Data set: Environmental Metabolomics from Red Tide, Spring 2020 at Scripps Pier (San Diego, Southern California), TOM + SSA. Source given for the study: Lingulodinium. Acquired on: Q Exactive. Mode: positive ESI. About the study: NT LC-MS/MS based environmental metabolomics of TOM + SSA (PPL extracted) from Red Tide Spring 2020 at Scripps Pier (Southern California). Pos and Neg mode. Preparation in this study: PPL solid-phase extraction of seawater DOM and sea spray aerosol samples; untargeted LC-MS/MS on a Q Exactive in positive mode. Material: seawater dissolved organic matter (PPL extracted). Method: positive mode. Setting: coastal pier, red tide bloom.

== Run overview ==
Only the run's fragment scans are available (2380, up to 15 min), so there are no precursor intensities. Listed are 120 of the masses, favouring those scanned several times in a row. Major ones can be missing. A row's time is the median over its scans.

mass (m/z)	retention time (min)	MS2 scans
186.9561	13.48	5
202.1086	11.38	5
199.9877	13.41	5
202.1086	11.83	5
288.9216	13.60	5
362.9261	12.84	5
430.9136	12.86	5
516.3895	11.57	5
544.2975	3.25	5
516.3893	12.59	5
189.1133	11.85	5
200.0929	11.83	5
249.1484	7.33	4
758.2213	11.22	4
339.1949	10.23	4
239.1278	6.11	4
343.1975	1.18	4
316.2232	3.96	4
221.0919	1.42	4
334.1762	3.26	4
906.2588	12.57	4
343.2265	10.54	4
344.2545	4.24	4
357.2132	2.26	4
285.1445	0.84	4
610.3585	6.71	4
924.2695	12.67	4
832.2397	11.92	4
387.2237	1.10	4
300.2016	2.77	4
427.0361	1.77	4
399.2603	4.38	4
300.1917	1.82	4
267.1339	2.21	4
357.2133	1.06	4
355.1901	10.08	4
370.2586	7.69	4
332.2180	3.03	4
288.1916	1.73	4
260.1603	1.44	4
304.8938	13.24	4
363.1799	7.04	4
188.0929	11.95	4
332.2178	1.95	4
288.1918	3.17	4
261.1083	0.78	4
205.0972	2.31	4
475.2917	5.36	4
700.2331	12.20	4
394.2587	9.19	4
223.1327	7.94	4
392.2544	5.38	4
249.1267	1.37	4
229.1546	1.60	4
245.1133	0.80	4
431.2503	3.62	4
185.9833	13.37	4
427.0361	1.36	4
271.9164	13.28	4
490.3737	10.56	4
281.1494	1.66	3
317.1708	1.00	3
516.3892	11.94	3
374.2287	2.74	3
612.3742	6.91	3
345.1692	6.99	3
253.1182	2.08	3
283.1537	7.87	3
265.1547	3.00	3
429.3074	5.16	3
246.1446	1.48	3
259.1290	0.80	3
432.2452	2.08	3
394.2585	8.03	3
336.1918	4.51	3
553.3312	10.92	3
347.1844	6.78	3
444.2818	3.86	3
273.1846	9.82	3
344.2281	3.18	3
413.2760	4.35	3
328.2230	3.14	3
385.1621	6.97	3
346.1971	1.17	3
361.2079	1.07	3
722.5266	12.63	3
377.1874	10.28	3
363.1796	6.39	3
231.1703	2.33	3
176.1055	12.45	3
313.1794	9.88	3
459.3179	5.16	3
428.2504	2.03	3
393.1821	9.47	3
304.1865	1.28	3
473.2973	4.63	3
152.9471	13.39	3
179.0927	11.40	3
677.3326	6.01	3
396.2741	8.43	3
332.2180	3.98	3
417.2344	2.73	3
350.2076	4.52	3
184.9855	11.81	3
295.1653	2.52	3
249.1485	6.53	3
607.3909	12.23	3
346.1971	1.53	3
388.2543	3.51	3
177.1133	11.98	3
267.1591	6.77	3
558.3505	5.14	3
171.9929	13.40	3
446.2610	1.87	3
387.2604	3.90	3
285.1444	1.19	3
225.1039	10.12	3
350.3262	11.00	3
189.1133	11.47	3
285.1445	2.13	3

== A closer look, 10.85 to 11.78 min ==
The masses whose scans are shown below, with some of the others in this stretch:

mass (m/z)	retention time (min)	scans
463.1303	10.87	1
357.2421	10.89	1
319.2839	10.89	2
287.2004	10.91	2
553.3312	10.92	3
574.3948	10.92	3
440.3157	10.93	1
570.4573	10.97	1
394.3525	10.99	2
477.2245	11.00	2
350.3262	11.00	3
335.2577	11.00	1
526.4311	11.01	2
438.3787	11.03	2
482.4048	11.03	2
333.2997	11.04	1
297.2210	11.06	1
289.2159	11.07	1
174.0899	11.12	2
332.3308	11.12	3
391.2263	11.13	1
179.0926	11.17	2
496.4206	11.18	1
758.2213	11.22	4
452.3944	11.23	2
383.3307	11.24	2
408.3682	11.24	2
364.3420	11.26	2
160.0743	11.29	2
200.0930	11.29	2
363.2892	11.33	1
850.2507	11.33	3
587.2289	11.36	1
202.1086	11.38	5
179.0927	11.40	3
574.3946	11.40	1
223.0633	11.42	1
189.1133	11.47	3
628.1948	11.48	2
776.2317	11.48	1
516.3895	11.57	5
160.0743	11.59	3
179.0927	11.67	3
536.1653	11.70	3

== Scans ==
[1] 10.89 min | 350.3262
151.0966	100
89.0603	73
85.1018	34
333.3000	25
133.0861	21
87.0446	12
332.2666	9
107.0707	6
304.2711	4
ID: [M+NH4]+ of C19H40O4; a weak lead is 2-[2-(2-tridecoxyethoxy)ethoxy]ethanol, CCCCCCCCCCCCCOCCOCCOCCO or something close to it.
Assigned peaks: m/z 333.3000 C19H41O4+ (NH3 lost); m/z 151.0966 C6H15O4+; m/z 107.0707 C4H11O3+; m/z 87.0446 C4H7O2+; m/z 85.1018 C6H13+

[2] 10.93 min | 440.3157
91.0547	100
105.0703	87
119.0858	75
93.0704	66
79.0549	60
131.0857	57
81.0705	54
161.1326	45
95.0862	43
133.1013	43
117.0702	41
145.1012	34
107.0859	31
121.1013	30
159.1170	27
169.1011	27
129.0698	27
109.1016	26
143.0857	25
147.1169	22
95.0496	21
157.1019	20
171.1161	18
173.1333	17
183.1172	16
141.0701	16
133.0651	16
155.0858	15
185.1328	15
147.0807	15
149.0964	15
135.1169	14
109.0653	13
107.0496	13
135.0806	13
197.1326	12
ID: The ion is C28H42NO3+.
Assigned peaks: m/z 197.1326 C15H17+; m/z 185.1328 C14H17+; m/z 183.1172 C14H15+; m/z 173.1333 C13H17+; m/z 171.1161 C13H15+; m/z 169.1011 C13H13+; m/z 161.1326 C12H17+; m/z 159.1170 C12H15+; m/z 157.1019 C12H13+; m/z 155.0858 C12H11+; m/z 149.0964 C10H13O+; m/z 147.1169 C11H15+; m/z 147.0807 C10H11O+; m/z 145.1012 C11H13+; m/z 143.0857 C11H11+; m/z 141.0701 C11H9+; m/z 135.1169 C10H15+; m/z 135.0806 C9H11O+; m/z 133.1013 C10H13+; m/z 133.0651 C9H9O+; m/z 131.0857 C10H11+; m/z 129.0698 C10H9+; m/z 121.1013 C9H13+; m/z 119.0858 C9H11+; m/z 117.0702 C9H9+; m/z 109.1016 C8H13+; m/z 109.0653 C7H9O+; m/z 107.0859 C8H11+; m/z 107.0496 C7H7O+; m/z 105.0703 C8H9+; m/z 95.0862 C7H11+; m/z 95.0496 C6H7O+; m/z 93.0704 C7H9+; m/z 91.0547 C7H7+; m/z 81.0705 C6H9+; m/z 79.0549 C6H7+

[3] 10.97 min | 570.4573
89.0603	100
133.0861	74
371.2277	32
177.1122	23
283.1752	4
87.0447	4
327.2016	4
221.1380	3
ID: Likely formula C29H60O9 ([M+NH4]+, ion C29H64NO9+). Likely class: Organooxygen compounds.
Structure candidates for C29H60O9 [M+NH4]+, most likely first: CCCCCCCCCCCC(C)OCCOCCOCCOCCOCCOCCOCCOCCO: 0.26; CCCCCCCCCCCCCOCCOCCOCCOCCOCCOCCOCCOCCO: 0.14; CCCCCCCCCCC(CC)OCCOCCOCCOCCOCCOCCOCCOCCO (in silico): 0.04; CCCCCCC(CCCCCC)OCCOCCOCCOCCOCCOCCOCCOCCO (in silico): 0.03; not listed: 0.53
Assigned peaks: m/z 371.2277 C16H35O9+; m/z 283.1752 C12H27O7+; m/z 177.1122 C8H17O4+; m/z 133.0861 C6H13O3+; m/z 89.0603 C4H9O2+

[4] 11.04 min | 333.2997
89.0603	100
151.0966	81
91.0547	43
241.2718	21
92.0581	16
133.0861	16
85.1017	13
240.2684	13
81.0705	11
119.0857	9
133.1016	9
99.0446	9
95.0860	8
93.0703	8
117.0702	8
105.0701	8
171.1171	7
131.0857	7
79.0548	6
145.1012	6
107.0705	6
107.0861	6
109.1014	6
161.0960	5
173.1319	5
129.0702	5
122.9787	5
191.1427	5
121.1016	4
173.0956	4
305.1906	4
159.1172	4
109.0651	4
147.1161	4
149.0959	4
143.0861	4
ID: Elutes with scan 1, and the two masses fit one molecule, C19H40O4, as [M+NH4]+ there and [M+H]+ here. The ion is then C19H41O4+.
Structure candidates for C19H40O4 [M+H]+, most likely first: 2-[2-(2-tridecoxyethoxy)ethoxy]ethanol, CCCCCCCCCCCCCOCCOCCOCCO: 0.51; not listed: 0.49
Assigned peaks: m/z 151.0966 C6H15O4+; m/z 147.1161 C11H15+; m/z 133.1016 C10H13+; m/z 121.1016 C9H13+; m/z 119.0857 C9H11+; m/z 109.1014 C8H13+; m/z 109.0651 C7H9O+; m/z 107.0861 C8H11+; m/z 107.0705 C4H11O3+; m/z 105.0701 C8H9+; m/z 99.0446 C5H7O2+; m/z 95.0860 C7H11+; m/z 93.0703 C7H9+; m/z 91.0547 C7H7+; m/z 85.1017 C6H13+; m/z 81.0705 C6H9+; m/z 79.0548 C6H7+

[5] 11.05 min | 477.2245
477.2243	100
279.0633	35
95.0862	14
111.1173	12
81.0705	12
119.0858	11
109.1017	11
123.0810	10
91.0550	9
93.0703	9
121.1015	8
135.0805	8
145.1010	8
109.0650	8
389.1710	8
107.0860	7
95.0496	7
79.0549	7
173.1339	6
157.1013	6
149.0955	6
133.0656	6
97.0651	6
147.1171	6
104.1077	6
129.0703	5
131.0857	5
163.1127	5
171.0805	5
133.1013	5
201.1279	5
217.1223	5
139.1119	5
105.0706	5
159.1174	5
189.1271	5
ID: [M+Na]+ of C27H34O6; a weak lead is CC(C)C(=O)OCC(C)(C)C(OC(=O)c1ccccc1C(=O)OCc1ccccc1)C(C)C or something close to it. Likely class: Benzene and substituted derivatives. A better scan would help confirm this.
Assigned peaks: m/z 477.2243 C27H34NaO6+ (precursor); m/z 279.0633 C15H12NaO4+; m/z 217.1223 C14H17O2+; m/z 201.1279 C14H17O+; m/z 189.1271 C13H17O+; m/z 171.0805 C12H11O+; m/z 163.1127 C11H15O+; m/z 159.1174 C12H15+; m/z 157.1013 C12H13+; m/z 149.0955 C10H13O+; m/z 147.1171 C11H15+; m/z 145.1010 C11H13+; m/z 139.1119 C9H15O+; m/z 135.0805 C9H11O+; m/z 133.1013 C10H13+; m/z 133.0656 C9H9O+; m/z 131.0857 C10H11+; m/z 129.0703 C10H9+; m/z 123.0810 C8H11O+; m/z 121.1015 C9H13+; m/z 119.0858 C9H11+; m/z 111.1173 C8H15+; m/z 109.1017 C8H13+; m/z 109.0650 C7H9O+; m/z 107.0860 C8H11+; m/z 105.0706 C8H9+; m/z 97.0651 C6H9O+; m/z 95.0862 C7H11+; m/z 95.0496 C6H7O+; m/z 93.0703 C7H9+; m/z 91.0550 C7H7+; m/z 81.0705 C6H9+; m/z 79.0549 C6H7+

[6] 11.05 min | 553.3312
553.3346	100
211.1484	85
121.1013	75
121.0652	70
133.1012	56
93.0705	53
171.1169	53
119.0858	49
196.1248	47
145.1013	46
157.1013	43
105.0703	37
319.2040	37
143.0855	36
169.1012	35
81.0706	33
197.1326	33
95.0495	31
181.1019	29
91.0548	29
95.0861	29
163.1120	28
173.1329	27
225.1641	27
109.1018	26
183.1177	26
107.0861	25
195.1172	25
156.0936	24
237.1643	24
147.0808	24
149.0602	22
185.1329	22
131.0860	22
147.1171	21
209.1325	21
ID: Candidate ion formulas, none certain: C37H45O4+, score 0.69. Assuming C37H45O4+: assigned product ions: 237.1643 C18H21+, 225.1641 C17H21+, 211.1484 C16H19+, 209.1325 C16H17+, 197.1326 C15H17+, 195.1172 C15H15+, 185.1329 C14H17+, 183.1177 C14H15+, 181.1019 C14H13+, 173.1329 C13H17+, 171.1169 C13H15+, 169.1012 C13H13+, 163.1120 C11H15O+, 157.1013 C12H13+, 149.0602 C9H9O2+, 147.1171 C11H15+, 147.0808 C10H11O+, 145.1013 C11H13+, 143.0855 C11H11+, 133.1012 C10H13+, 131.0860 C10H11+, 121.1013 C9H13+, 121.0652 C8H9O+, 119.0858 C9H11+, 109.1018 C8H13+, 107.0861 C8H11+, 105.0703 C8H9+, 95.0861 C7H11+, 95.0495 C6H7O+, 93.0705 C7H9+, 91.0548 C7H7+, 81.0706 C6H9+. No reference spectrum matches.

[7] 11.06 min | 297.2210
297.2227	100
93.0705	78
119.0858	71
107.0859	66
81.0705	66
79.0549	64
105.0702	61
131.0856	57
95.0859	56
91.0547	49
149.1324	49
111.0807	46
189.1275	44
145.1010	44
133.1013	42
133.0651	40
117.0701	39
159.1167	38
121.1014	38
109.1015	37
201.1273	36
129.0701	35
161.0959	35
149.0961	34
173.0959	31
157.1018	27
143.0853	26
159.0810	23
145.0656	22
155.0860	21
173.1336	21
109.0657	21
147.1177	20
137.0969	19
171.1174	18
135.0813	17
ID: The ion is C21H29O+.
Assigned peaks: m/z 297.2227 C21H29O+ (precursor); m/z 201.1273 C14H17O+ (C7H12 lost); m/z 189.1275 C13H17O+; m/z 173.1336 C13H17+; m/z 173.0959 C12H13O+; m/z 171.1174 C13H15+; m/z 161.0959 C11H13O+; m/z 159.1167 C12H15+; m/z 159.0810 C11H11O+; m/z 157.1018 C12H13+; m/z 155.0860 C12H11+; m/z 149.1324 C11H17+; m/z 149.0961 C10H13O+; m/z 147.1177 C11H15+; m/z 145.1010 C11H13+; m/z 145.0656 C10H9O+; m/z 143.0853 C11H11+; m/z 137.0969 C9H13O+; m/z 135.0813 C9H11O+; m/z 133.1013 C10H13+; m/z 133.0651 C9H9O+; m/z 131.0856 C10H11+; m/z 129.0701 C10H9+; m/z 121.1014 C9H13+; m/z 119.0858 C9H11+; m/z 117.0701 C9H9+; m/z 111.0807 C7H11O+; m/z 109.1015 C8H13+; m/z 109.0657 C7H9O+; m/z 107.0859 C8H11+; m/z 105.0702 C8H9+; m/z 95.0859 C7H11+; m/z 93.0705 C7H9+; m/z 91.0547 C7H7+; m/z 81.0705 C6H9+; m/z 79.0549 C6H7+

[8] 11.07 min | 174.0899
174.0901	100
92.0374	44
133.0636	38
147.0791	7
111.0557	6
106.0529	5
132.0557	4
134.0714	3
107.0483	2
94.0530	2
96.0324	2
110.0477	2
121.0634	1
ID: Precursor loses HCN to 147.0791. Fragments with one fitting formula: 134.0714 C7H8N3+, 132.0557 C7H6N3+. No confident formula. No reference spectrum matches.

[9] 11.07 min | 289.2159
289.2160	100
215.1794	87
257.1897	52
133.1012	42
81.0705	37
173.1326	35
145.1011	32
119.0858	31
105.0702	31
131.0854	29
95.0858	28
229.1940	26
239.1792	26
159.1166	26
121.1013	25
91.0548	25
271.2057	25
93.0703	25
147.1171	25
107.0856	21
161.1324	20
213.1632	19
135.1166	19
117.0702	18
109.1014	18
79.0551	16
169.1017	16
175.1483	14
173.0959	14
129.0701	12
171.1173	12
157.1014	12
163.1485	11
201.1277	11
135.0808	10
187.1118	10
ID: The ion is C19H29O2+.
Assigned peaks: m/z 289.2160 C19H29O2+ (precursor); m/z 271.2057 C19H27O+ (H2O lost); m/z 257.1897 C18H25O+ (CH4O lost); m/z 239.1792 C18H23+; m/z 215.1794 C16H23+ (C3H6O2 lost); m/z 213.1632 C16H21+ (C3H8O2 lost); m/z 201.1277 C14H17O+ (C5H12O lost); m/z 187.1118 C13H15O+; m/z 175.1483 C13H19+; m/z 173.1326 C13H17+; m/z 173.0959 C12H13O+; m/z 171.1173 C13H15+; m/z 163.1485 C12H19+; m/z 161.1324 C12H17+; m/z 159.1166 C12H15+; m/z 157.1014 C12H13+; m/z 147.1171 C11H15+; m/z 145.1011 C11H13+; m/z 135.1166 C10H15+; m/z 135.0808 C9H11O+; m/z 133.1012 C10H13+; m/z 131.0854 C10H11+; m/z 129.0701 C10H9+; m/z 121.1013 C9H13+; m/z 119.0858 C9H11+; m/z 117.0702 C9H9+; m/z 109.1014 C8H13+; m/z 107.0856 C8H11+; m/z 105.0702 C8H9+; m/z 95.0858 C7H11+; m/z 93.0703 C7H9+; m/z 91.0548 C7H7+; m/z 81.0705 C6H9+; m/z 79.0551 C6H7+

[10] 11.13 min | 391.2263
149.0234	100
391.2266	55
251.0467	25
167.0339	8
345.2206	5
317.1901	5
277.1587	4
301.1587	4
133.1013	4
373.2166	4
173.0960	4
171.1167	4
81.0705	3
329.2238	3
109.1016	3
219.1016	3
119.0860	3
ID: Tentative composition C26H31O3+.
Assigned peaks: m/z 391.2266 C26H31O3+ (precursor); m/z 345.2206 C25H29O+ (CH2O2 lost); m/z 317.1901 C23H25O+ (C3H6O2 lost); m/z 277.1587 C20H21O+; m/z 149.0234 C8H5O3+

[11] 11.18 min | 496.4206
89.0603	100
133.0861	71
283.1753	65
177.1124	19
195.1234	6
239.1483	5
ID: Likely formula C26H54O7 ([M+NH4]+, ion C26H58NO7+). Likely class: Organooxygen compounds.
Assigned peaks: m/z 283.1753 C12H27O7+; m/z 239.1483 C10H23O6+; m/z 195.1234 C8H19O5+

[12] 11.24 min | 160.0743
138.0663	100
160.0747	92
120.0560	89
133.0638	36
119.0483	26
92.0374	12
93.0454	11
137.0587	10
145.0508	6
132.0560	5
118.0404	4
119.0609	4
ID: Precursor loses HCN to 133.0638. Fragments with one fitting formula: 145.0508 C7H5N4+, 132.0560 C7H6N3+, 120.0560 C6H6N3+, 93.0454 C5H5N2+. No confident formula. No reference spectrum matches.

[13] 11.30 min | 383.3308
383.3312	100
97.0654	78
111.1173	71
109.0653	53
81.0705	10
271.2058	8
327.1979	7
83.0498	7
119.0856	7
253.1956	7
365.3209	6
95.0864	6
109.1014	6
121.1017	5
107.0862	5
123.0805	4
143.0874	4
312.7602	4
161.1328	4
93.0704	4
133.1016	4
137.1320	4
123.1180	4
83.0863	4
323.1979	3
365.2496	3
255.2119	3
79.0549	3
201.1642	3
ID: The ion is C27H43O+.
Assigned peaks: m/z 383.3312 C27H43O+ (precursor); m/z 365.3209 C27H41+ (H2O lost); m/z 271.2058 C19H27O+; m/z 255.2119 C19H27+; m/z 253.1956 C19H25+; m/z 201.1642 C15H21+; m/z 161.1328 C12H17+; m/z 137.1320 C10H17+; m/z 133.1016 C10H13+; m/z 123.1180 C9H15+; m/z 123.0805 C8H11O+; m/z 121.1017 C9H13+; m/z 119.0856 C9H11+; m/z 111.1173 C8H15+; m/z 109.1014 C8H13+; m/z 109.0653 C7H9O+; m/z 107.0862 C8H11+; m/z 97.0654 C6H9O+; m/z 95.0864 C7H11+; m/z 93.0704 C7H9+; m/z 83.0863 C6H11+; m/z 83.0498 C5H7O+; m/z 81.0705 C6H9+; m/z 79.0549 C6H7+

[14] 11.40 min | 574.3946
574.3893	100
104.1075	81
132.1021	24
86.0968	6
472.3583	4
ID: Candidate ion formulas, none certain: C30H56NO9+, score 0.80. Assuming C30H56NO9+: peaks explained: 132.1021 C6H14NO2+, 104.1075 C5H14NO+, 86.0968 C5H12N+. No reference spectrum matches.

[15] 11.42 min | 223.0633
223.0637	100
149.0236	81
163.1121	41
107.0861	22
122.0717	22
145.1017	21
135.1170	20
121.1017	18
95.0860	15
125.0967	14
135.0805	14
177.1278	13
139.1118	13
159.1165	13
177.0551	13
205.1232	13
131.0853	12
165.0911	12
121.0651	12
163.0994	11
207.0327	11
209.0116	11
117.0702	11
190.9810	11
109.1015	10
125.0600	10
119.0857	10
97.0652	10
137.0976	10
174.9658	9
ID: Fragments with one fitting formula: 135.0805 C9H11O+, 131.0853 C10H11+, 125.0967 C8H13O+, 122.0717 C6H8N3+, 121.0651 C8H9O+, 119.0857 C9H11+, 117.0702 C9H9+, 107.0861 C8H11+, 97.0652 C6H9O+, 95.0860 C7H11+. No confident formula. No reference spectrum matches.

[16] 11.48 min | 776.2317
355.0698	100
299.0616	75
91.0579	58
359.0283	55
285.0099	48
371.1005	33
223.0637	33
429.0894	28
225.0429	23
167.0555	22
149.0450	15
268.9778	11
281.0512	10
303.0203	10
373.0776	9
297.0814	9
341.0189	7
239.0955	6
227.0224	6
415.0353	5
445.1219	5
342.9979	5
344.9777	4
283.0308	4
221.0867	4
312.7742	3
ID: Likely siloxane background ion.

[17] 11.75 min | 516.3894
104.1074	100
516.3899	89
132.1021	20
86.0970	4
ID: [M+H]+ of C28H53NO7; a weak lead is LDGCC 18:1, CCCCCCCCC=CCCCCCCCC(=O)OCC(O)COC(OCC[N+](C)(C)C)C(=O)[O-] or something close to it.
Assigned peaks: m/z 516.3899 C28H54NO7+ (precursor); m/z 132.1021 C6H14NO2+; m/z 104.1074 C5H14NO+; m/z 86.0970 C5H12N+

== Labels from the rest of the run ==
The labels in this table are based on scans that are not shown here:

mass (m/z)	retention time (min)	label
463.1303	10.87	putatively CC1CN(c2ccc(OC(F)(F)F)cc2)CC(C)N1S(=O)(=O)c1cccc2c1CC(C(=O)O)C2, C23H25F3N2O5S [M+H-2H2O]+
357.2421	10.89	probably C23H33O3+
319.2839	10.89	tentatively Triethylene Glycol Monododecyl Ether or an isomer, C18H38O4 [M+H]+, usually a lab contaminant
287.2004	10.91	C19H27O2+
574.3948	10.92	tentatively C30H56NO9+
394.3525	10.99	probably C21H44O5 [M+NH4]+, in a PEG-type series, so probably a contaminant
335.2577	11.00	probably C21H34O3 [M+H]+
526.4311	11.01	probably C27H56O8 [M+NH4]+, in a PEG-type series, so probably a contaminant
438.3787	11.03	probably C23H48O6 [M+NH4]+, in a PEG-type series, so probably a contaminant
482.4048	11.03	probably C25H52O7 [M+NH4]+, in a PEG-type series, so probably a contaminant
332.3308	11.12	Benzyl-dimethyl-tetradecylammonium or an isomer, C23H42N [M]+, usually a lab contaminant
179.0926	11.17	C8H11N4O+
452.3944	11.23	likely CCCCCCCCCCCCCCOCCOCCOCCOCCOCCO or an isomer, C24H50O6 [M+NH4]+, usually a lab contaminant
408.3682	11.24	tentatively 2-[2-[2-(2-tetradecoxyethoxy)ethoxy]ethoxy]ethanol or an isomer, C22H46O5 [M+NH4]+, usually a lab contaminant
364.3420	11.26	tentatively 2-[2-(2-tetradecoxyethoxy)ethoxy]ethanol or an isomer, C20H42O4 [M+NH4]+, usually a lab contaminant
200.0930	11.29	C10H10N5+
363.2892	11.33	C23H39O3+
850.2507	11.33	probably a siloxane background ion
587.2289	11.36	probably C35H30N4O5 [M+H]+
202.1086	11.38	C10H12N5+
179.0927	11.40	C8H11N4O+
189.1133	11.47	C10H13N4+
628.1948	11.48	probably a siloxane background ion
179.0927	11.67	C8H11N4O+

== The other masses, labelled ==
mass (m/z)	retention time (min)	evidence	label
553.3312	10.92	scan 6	no label
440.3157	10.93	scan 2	C28H42NO3+
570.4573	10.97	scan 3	probably C29H60O9 [M+NH4]+, in a PEG-type series, so probably a contaminant
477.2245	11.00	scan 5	tentatively CC(C)C(=O)OCC(C)(C)C(OC(=O)c1ccccc1C(=O)OCc1ccccc1)C(C)C or an isomer, C27H34O6 [M+Na]+, usually a lab contaminant
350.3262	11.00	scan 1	tentatively 2-[2-(2-tridecoxyethoxy)ethoxy]ethanol or an isomer, C19H40O4 [M+NH4]+, usually a lab contaminant
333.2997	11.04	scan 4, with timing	probably [M+H]+ of the molecule that gives 350.3262 (tentatively 2-[2-(2-tridecoxyethoxy)ethoxy]ethanol or an isomer), usually a lab contaminant
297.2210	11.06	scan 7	C21H29O+
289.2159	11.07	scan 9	C19H29O2+
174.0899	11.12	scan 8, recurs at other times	no label (perhaps background, or a peak's tail)
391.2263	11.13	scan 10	tentatively C26H31O3+
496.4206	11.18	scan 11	probably C26H54O7 [M+NH4]+, in a PEG-type series, so probably a contaminant
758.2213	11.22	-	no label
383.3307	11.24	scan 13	C27H43O+
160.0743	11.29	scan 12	no label
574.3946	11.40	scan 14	no label
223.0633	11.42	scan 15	no label
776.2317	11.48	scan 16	probably a siloxane background ion
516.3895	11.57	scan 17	tentatively LDGCC 18:1 or an isomer, C28H53NO7 [M+H]+
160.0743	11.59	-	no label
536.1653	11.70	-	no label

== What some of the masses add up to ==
- At 11.00 min, 2 masses probably come from one molecule, tentatively 2-[2-(2-tridecoxyethoxy)ethoxy]ethanol or an isomer (C19H40O4), usually a lab contaminant: 350.3262 [M+NH4]+ and 333.2997 [M+H]+.